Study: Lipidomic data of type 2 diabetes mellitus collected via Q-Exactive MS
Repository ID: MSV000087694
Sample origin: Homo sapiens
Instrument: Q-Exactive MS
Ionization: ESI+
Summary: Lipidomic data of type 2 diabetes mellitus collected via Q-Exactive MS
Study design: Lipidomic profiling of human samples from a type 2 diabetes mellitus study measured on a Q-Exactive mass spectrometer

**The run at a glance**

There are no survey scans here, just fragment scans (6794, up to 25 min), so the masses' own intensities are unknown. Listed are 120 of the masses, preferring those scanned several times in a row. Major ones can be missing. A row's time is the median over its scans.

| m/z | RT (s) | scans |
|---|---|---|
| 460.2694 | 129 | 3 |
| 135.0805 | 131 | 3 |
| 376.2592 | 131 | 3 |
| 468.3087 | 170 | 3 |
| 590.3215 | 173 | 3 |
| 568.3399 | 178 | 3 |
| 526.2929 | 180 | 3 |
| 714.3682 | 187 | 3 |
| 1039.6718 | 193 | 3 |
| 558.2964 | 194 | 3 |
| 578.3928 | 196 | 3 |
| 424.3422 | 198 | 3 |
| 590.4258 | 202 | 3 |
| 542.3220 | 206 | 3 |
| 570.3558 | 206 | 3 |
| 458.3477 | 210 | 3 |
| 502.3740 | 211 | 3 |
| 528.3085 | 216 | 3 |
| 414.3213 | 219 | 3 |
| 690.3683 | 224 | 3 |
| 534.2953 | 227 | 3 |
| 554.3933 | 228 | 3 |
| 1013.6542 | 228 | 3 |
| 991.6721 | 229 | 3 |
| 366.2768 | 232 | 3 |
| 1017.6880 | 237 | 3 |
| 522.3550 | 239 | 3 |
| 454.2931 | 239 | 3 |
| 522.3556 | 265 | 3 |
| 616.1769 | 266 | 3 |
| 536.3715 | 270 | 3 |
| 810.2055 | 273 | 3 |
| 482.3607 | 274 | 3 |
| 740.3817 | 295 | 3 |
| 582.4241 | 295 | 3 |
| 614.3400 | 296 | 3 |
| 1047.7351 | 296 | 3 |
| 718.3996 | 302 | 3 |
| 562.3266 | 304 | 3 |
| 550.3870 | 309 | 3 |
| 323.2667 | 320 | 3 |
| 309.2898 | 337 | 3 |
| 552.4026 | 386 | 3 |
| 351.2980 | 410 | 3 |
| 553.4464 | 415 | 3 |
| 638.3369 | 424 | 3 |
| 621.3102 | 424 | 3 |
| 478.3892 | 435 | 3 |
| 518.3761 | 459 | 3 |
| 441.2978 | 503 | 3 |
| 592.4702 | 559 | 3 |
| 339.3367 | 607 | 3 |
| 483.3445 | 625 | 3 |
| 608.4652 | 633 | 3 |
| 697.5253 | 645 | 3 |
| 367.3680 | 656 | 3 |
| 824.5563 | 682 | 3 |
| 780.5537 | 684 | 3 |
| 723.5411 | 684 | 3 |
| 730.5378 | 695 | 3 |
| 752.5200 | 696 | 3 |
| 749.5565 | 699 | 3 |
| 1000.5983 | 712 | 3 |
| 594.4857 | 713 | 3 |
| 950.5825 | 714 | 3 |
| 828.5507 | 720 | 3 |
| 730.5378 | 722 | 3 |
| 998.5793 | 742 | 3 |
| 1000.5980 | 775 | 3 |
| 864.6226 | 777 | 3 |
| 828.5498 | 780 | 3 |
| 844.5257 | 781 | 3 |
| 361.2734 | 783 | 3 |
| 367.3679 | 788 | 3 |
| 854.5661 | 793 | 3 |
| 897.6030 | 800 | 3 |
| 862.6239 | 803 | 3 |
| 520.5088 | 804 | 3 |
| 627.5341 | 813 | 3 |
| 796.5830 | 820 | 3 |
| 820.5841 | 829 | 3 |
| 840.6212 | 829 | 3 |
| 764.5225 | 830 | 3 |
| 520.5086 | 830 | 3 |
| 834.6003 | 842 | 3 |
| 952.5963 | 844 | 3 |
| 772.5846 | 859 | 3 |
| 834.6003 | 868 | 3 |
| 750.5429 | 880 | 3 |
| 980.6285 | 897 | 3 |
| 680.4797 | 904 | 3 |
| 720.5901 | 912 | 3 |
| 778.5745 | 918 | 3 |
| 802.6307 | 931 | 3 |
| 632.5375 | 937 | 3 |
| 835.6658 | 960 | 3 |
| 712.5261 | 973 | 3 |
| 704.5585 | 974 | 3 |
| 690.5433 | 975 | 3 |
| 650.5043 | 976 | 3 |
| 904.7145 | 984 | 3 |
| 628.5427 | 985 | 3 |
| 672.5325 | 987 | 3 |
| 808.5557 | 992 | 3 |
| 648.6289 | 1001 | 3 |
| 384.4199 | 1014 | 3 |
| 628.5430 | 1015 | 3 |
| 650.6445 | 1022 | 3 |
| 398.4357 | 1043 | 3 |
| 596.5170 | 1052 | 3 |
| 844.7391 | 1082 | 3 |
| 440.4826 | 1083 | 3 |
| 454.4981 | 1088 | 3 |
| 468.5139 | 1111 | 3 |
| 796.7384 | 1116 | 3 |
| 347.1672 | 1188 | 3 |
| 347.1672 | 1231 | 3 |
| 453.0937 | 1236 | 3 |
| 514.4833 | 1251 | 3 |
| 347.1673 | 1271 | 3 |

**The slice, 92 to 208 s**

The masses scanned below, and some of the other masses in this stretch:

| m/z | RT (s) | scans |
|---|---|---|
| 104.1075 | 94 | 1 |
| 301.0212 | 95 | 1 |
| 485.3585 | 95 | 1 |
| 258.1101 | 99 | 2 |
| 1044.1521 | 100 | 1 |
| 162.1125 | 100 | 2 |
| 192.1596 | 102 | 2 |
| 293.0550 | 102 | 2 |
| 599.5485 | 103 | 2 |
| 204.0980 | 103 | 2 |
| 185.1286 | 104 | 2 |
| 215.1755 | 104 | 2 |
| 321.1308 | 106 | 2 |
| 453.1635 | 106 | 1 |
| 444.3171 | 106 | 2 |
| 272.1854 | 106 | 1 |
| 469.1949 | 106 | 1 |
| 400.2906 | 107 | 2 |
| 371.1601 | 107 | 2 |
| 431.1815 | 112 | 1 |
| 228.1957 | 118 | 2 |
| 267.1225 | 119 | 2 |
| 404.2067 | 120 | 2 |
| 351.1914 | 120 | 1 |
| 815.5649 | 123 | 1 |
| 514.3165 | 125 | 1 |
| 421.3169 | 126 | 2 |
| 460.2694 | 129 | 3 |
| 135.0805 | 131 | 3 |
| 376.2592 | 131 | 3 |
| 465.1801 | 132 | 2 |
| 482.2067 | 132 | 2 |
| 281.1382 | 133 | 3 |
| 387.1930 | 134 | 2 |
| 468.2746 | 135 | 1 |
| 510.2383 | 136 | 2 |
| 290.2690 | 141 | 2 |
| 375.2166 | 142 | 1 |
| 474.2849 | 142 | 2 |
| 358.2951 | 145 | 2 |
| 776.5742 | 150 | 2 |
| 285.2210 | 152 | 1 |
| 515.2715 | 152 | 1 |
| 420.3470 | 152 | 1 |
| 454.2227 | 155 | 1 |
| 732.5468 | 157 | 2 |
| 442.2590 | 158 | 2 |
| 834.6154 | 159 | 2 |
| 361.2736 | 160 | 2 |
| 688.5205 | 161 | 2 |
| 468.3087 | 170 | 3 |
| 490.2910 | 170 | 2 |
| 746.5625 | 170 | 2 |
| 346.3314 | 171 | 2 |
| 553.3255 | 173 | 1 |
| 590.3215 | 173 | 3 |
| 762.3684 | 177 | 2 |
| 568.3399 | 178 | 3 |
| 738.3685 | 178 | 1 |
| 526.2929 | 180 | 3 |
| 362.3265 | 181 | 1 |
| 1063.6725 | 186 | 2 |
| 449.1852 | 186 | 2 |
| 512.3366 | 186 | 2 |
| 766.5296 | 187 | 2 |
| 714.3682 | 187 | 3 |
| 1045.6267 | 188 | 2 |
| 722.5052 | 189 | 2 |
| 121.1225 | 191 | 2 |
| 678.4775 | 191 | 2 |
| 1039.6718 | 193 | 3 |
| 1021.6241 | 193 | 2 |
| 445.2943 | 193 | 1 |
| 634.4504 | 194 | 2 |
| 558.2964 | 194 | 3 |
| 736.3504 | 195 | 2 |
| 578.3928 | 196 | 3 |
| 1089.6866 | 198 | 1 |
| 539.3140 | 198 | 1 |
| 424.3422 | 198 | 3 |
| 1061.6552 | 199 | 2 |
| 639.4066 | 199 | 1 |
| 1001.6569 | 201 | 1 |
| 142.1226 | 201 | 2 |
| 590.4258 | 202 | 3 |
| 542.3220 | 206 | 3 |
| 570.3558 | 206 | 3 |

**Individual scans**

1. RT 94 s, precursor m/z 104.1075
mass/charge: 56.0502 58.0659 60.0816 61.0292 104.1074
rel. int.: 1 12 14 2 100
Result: [M]+ of C5H14NO: Choline, C[N+](C)(C)CCO. Confidence 0.92.
Chance of each structure for C5H14NO [M]+:
  0.92 Choline, C[N+](C)(C)CCO
  0.08 other

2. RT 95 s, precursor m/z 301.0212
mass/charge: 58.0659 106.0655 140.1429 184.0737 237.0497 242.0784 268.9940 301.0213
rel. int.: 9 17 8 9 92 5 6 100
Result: Composition C8H16KNaO6P+; not identified further. Another ion of the same compound would help confirm this. Confidence 0.92.

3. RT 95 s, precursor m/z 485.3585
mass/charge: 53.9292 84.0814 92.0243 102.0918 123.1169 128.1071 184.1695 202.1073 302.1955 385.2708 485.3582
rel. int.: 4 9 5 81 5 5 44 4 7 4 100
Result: C26H49N2O6+; most likely C26H48N2O6 as [M+H]+. No structure assigned. Confidence 0.97.
Chance of each structure for C26H48N2O6 [M+H]+:
  0.49 CC1(C)CC(OC(=O)CCC(=O)OC2CC(C)(C)N(CCO)C(C)(C)C2)CC(C)(C)N1CCO
  0.05 CCON1C(C)(C)CC(OC(=O)CCC(=O)OC2CC(C)(C)N(OCC)C(C)(C)C2)CC1(C)C
  0.46 other

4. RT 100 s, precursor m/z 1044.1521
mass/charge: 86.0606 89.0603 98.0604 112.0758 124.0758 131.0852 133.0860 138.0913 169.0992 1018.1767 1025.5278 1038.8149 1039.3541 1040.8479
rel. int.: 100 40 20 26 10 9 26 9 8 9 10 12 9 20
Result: Small ions: 133.0860 C6H13O3+, 112.0758 C6H10NO+, 98.0604 C5H8NO+, 89.0603 C4H9O2+, 86.0606 C4H8NO+. Often a marker: 133.0860 (polyethylene glycol unit), 89.0603 (polyethylene glycol unit); isomers are possible.

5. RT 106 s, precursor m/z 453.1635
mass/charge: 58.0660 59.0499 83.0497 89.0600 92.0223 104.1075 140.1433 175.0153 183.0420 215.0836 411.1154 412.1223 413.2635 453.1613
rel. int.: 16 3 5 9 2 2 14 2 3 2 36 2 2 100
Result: Small ions: 140.1433 C9H18N+, 104.1075 C5H14NO+, 89.0600 C4H9O2+, 83.0497 C5H7O+. Often a marker: 89.0600 (polyethylene glycol unit); isomers are possible.

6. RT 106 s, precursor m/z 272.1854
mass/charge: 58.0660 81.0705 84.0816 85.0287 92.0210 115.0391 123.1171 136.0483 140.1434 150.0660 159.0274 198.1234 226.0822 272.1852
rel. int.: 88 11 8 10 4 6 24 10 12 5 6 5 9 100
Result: Fragments: 140.1434 C9H18N+, 123.1171 C9H15+, 85.0287 C4H5O2+, 84.0816 C5H10N+, 81.0705 C6H9+, 58.0660 C3H8N+. C14H26NO4+; most likely C14H25NO4 as [M+H]+. No structure assigned. Confidence 0.93.
Chance of each structure for C14H25NO4 [M+H]+:
  0.25 COC(=O)CCC(=O)OC1CC(C)(C)NC(C)(C)C1
  0.23 CC1(C)CC(OC(=O)CCCC(=O)O)CC(C)(C)N1
  0.04 CC(CC(=O)OC1CC(C)(C)NC(C)(C)C1)C(=O)O
  0.48 other

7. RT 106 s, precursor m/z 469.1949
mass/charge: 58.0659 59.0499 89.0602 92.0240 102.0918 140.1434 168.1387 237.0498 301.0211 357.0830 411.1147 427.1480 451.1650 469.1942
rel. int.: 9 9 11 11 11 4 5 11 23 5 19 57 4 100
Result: Small ions: 168.1387 C10H18NO+, 140.1434 C9H18N+, 102.0918 C5H12NO+, 89.0602 C4H9O2+. Often a marker: 89.0602 (polyethylene glycol unit); isomers are possible.

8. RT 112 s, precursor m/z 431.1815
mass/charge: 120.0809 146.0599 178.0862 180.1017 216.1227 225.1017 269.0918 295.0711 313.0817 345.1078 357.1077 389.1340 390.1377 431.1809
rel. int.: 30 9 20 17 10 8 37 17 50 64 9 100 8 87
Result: Best ion formula, uncertain: C22H27N2O7+.

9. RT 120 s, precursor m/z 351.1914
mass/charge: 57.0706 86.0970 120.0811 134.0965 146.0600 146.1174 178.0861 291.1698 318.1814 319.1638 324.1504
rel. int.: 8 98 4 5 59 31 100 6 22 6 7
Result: C18H27N2O5+; most likely C18H26N2O5 as [M+H]+. No structure assigned. Confidence 0.99.

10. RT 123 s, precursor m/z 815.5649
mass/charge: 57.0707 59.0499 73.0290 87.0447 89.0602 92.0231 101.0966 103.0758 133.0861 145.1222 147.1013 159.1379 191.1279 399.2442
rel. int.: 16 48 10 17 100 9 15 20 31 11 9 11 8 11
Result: Small ions: 133.0861 C6H13O3+, 103.0758 C5H11O2+, 101.0966 C6H13O+, 89.0602 C4H9O2+, 87.0447 C4H7O2+. Often a marker: 133.0861 (polyethylene glycol unit), 89.0602 (polyethylene glycol unit); isomers are possible.

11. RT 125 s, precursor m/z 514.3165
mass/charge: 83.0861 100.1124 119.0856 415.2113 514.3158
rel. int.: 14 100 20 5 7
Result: Assigned ions: 119.0856 C9H11+, 100.1124 C6H14N+, 83.0861 C6H11+. Best ion formula, uncertain: C30H44NO6+. Confidence 0.81.

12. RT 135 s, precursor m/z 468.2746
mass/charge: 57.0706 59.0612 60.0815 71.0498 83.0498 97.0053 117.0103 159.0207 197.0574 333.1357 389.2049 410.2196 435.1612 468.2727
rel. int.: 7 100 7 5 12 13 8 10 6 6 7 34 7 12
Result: Small ions: 83.0498 C5H7O+, 71.0498 C4H7O+, 60.0815 C3H10N+.

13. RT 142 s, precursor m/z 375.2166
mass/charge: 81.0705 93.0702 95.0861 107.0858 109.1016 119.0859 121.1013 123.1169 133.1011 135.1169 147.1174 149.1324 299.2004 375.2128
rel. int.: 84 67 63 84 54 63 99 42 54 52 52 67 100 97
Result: Small ions: 149.1324 C11H17+, 121.1013 C9H13+, 107.0858 C8H11+, 93.0702 C7H9+, 81.0705 C6H9+.

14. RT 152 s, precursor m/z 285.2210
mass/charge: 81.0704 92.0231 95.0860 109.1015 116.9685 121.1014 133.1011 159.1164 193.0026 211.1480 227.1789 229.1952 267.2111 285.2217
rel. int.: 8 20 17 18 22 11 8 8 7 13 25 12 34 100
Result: Composition C20H29O+; not identified further. Confidence 0.98.

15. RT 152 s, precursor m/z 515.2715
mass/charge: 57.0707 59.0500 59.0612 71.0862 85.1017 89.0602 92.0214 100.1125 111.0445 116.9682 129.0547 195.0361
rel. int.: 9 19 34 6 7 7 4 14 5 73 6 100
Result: Small ions: 129.0547 C6H9O3+, 100.1125 C6H14N+, 89.0602 C4H9O2+, 85.1017 C6H13+, 71.0862 C5H11+.

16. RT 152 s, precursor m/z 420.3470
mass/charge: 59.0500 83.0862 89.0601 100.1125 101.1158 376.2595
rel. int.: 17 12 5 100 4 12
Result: Composition C26H46NO3+; not identified further. Confidence 0.96.
Chance of each structure for C26H45NO3 [M+H]+:
  0.11 CCCCCC(O)C=CC1CCC(=O)C1CCCCCCC(=O)NC1CCCCC1 (in silico)
  0.07 CCCCCC(O)C=CC1C(O)CC2C=C(CCCC(=O)N(C(C)C)C(C)C)CC21
  0.06 CCCCCC(O)C=CC1CCC(=O)C1CCCCCCC(=O)N1CCCCCC1 (in silico)
  0.03 CCCCCCCCCCCCCC1=C(OC)C(=O)C=C(NCCCCCC)C1=O
  0.73 other

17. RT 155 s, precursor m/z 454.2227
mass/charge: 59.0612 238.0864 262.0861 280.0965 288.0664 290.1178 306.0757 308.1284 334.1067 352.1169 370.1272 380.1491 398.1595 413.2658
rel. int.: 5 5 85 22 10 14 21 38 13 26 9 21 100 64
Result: Best ion formula, uncertain: C26H32NO6+.

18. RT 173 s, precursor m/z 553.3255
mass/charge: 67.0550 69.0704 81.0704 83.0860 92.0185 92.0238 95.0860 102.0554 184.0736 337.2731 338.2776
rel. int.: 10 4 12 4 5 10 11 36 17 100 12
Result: Small ions: 102.0554 C4H8NO2+, 95.0860 C7H11+, 81.0704 C6H9+.

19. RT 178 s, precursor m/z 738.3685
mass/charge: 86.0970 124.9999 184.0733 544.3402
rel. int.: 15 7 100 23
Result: Small ions: 86.0970 C5H12N+.

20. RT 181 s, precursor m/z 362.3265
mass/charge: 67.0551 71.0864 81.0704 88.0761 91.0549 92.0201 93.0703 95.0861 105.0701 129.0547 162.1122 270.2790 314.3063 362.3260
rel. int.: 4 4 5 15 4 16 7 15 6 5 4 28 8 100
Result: Assigned ions: 270.2790 C17H36NO+, 95.0861 C7H11+, 88.0761 C4H10NO+. Best ion formula, uncertain: C20H44NO4+. Confidence 0.74.

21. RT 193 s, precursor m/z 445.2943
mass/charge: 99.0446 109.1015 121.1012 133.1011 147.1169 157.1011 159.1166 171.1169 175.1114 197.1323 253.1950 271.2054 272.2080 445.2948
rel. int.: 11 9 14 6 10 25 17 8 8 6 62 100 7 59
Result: C27H41O5+; most likely C27H40O5 as [M+H]+. No structure assigned. Confidence 0.98.

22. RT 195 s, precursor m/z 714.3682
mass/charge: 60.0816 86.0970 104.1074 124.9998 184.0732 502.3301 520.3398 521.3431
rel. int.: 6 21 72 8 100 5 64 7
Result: Small ions: 104.1074 C5H14NO+, 86.0970 C5H12N+. Often a marker: 104.1074 (choline); isomers are possible.

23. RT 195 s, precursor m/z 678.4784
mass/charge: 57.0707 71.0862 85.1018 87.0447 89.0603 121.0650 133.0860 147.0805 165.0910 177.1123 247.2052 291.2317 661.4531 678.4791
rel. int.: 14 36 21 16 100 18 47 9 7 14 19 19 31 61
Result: Losses from the precursor: NH3 to 661.4531. C35H68NO11+; most likely C35H64O11 as [M+NH4]+. No structure assigned. Confidence 0.97. Class: Phenol ethers.
Chance of each structure for C35H64O11 [M+NH4]+:
  0.29 CCCCCCCCCc1ccc(OCCOCCOCCOCCOCCOCCOCCOCCOCCOCCO)cc1
  0.14 CCCCCCC(C)(C)c1ccc(OCCOCCOCCOCCOCCOCCOCCOCCOCCOCCO)cc1
  0.06 CC(C)C(C)CC(C)(C)c1ccc(OCCOCCOCCOCCOCCOCCOCCOCCOCCOCCO)cc1
  0.03 CC(C)CCCCCCc1ccc(OCCOCCOCCOCCOCCOCCOCCOCCOCCOCCO)cc1
  0.48 other

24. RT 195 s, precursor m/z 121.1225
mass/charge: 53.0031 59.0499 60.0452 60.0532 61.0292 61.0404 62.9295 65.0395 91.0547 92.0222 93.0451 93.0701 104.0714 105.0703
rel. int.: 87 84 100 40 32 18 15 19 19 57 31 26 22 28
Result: Unknown.

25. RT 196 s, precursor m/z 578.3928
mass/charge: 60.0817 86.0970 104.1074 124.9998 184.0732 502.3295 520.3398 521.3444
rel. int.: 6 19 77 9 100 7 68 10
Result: Small ions: 104.1074 C5H14NO+, 86.0970 C5H12N+. Often a marker: 104.1074 (choline); isomers are possible.

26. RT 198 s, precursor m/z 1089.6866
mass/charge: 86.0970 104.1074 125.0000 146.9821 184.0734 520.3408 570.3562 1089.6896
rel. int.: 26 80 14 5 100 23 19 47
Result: Small ions: 104.1074 C5H14NO+, 86.0970 C5H12N+. Often a marker: 104.1074 (choline); isomers are possible.

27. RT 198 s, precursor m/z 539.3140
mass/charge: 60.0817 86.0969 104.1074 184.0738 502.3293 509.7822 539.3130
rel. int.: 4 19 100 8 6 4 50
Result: Small ions: 104.1074 C5H14NO+, 86.0969 C5H12N+. Often a marker: 104.1074 (choline); isomers are possible.

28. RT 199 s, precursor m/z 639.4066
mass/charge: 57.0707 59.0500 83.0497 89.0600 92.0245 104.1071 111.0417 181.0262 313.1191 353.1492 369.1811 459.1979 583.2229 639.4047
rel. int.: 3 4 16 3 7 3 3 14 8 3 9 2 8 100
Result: Small ions: 104.1071 C5H14NO+, 92.0245 C4H2N3+, 89.0600 C4H9O2+, 83.0497 C5H7O+. Often a marker: 104.1071 (choline), 89.0600 (polyethylene glycol unit); isomers are possible.

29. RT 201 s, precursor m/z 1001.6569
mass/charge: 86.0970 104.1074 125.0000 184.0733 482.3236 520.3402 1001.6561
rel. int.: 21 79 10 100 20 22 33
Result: Small ions: 104.1074 C5H14NO+, 86.0970 C5H12N+. Often a marker: 104.1074 (choline); isomers are possible.

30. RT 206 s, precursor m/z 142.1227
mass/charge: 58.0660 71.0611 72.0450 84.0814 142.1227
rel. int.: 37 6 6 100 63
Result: C8H16NO+; most likely C8H15NO as [M+H]+. No structure assigned. Confidence 0.72.

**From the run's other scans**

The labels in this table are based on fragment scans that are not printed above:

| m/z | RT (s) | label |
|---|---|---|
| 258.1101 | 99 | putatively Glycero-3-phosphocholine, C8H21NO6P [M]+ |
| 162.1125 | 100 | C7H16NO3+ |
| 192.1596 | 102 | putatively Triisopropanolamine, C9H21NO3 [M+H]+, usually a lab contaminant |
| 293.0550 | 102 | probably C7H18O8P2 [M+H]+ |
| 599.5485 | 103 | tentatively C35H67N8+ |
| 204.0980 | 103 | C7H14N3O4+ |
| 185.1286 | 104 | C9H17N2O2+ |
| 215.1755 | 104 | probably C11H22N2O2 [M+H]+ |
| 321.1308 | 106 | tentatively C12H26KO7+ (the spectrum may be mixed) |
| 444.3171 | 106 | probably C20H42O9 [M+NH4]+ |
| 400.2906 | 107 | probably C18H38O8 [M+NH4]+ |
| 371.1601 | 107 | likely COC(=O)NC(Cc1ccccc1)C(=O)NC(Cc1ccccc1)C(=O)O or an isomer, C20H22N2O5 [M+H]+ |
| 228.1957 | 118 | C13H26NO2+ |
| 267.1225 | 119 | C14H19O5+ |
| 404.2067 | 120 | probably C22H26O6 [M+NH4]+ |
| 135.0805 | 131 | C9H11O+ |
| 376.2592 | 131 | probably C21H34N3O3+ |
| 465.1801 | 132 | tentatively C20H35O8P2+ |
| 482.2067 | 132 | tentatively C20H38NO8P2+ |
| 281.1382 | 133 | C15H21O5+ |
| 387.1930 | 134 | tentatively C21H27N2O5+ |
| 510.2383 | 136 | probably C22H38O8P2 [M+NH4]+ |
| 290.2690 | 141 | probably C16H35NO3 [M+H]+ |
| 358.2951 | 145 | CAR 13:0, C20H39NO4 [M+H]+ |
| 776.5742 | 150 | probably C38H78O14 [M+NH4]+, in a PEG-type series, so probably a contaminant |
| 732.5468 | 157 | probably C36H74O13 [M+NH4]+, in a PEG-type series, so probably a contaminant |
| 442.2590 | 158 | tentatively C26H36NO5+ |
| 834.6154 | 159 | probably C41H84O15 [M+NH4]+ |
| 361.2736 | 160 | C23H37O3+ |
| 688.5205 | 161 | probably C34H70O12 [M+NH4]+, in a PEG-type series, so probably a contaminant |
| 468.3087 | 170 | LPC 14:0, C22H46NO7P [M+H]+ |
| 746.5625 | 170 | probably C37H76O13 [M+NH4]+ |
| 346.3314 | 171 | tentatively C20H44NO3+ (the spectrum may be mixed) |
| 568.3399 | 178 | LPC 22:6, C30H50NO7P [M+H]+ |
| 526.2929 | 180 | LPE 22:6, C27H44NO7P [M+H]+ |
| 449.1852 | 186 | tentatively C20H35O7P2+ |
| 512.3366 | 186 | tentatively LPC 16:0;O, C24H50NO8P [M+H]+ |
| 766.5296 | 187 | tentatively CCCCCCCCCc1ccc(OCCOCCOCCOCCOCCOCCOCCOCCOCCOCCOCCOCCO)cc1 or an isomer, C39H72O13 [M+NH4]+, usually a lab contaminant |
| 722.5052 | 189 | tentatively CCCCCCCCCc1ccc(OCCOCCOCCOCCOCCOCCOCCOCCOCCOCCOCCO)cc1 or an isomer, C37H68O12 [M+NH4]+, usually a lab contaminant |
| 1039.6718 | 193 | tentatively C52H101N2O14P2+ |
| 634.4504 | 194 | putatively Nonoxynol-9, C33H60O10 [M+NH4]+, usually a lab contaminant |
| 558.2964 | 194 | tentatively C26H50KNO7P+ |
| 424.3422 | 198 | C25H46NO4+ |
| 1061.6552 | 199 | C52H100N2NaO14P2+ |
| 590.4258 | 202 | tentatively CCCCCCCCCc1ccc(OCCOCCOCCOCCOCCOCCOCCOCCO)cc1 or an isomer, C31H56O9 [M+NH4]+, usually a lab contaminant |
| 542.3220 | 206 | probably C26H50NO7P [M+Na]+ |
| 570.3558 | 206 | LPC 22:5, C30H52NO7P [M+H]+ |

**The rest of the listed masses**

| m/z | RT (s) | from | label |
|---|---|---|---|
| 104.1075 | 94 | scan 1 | Choline, C5H14NO [M]+ |
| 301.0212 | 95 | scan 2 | probably C8H16KNaO6P+ |
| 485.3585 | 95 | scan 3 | probably C26H48N2O6 [M+H]+ |
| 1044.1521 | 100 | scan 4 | no label |
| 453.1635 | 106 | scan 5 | no label |
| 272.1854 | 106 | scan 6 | probably C14H25NO4 [M+H]+ |
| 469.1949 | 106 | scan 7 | no label |
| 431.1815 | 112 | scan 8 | tentatively C22H27N2O7+ |
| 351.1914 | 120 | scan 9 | probably C18H26N2O5 [M+H]+ |
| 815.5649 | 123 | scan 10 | no label |
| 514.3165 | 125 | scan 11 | tentatively C30H44NO6+ |
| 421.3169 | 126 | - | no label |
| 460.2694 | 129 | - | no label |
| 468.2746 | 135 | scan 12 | no label |
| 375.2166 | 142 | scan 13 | no label |
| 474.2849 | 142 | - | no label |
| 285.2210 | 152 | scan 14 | C20H29O+ |
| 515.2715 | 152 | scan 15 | no label |
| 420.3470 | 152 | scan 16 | C26H46NO3+ |
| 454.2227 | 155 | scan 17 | tentatively C26H32NO6+ |
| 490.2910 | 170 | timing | probably [M+Na]+ of the molecule that gives 468.3087 (LPC 14:0) |
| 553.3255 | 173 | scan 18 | no label |
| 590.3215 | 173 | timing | probably [M+Na]+ of the molecule that gives 568.3399 (LPC 22:6) |
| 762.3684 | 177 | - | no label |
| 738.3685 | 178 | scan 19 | no label |
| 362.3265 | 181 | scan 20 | tentatively C20H44NO4+ |
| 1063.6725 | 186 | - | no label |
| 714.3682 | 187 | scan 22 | no label |
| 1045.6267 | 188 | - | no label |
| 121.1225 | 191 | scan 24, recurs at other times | no label (perhaps background, or a peak's tail) |
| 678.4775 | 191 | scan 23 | probably C35H64O11 [M+NH4]+ |
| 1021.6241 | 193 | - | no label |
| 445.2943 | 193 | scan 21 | probably C27H40O5 [M+H]+ |
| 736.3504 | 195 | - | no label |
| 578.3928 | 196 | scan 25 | no label |
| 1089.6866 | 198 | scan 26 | no label |
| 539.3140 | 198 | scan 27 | no label |
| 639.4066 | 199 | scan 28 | no label |
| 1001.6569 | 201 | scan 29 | no label |
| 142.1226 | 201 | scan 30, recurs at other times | probably C8H15NO [M+H]+ (perhaps background, or a peak's tail) |

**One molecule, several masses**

- At 170 s, 2 masses probably come from one molecule, LPC 14:0 (C22H46NO7P): 468.3087 [M+H]+ and 490.2910 [M+Na]+.
- At 178 s, 2 masses probably come from one molecule, LPC 22:6 (C30H50NO7P): 568.3399 [M+H]+ and 590.3215 [M+Na]+.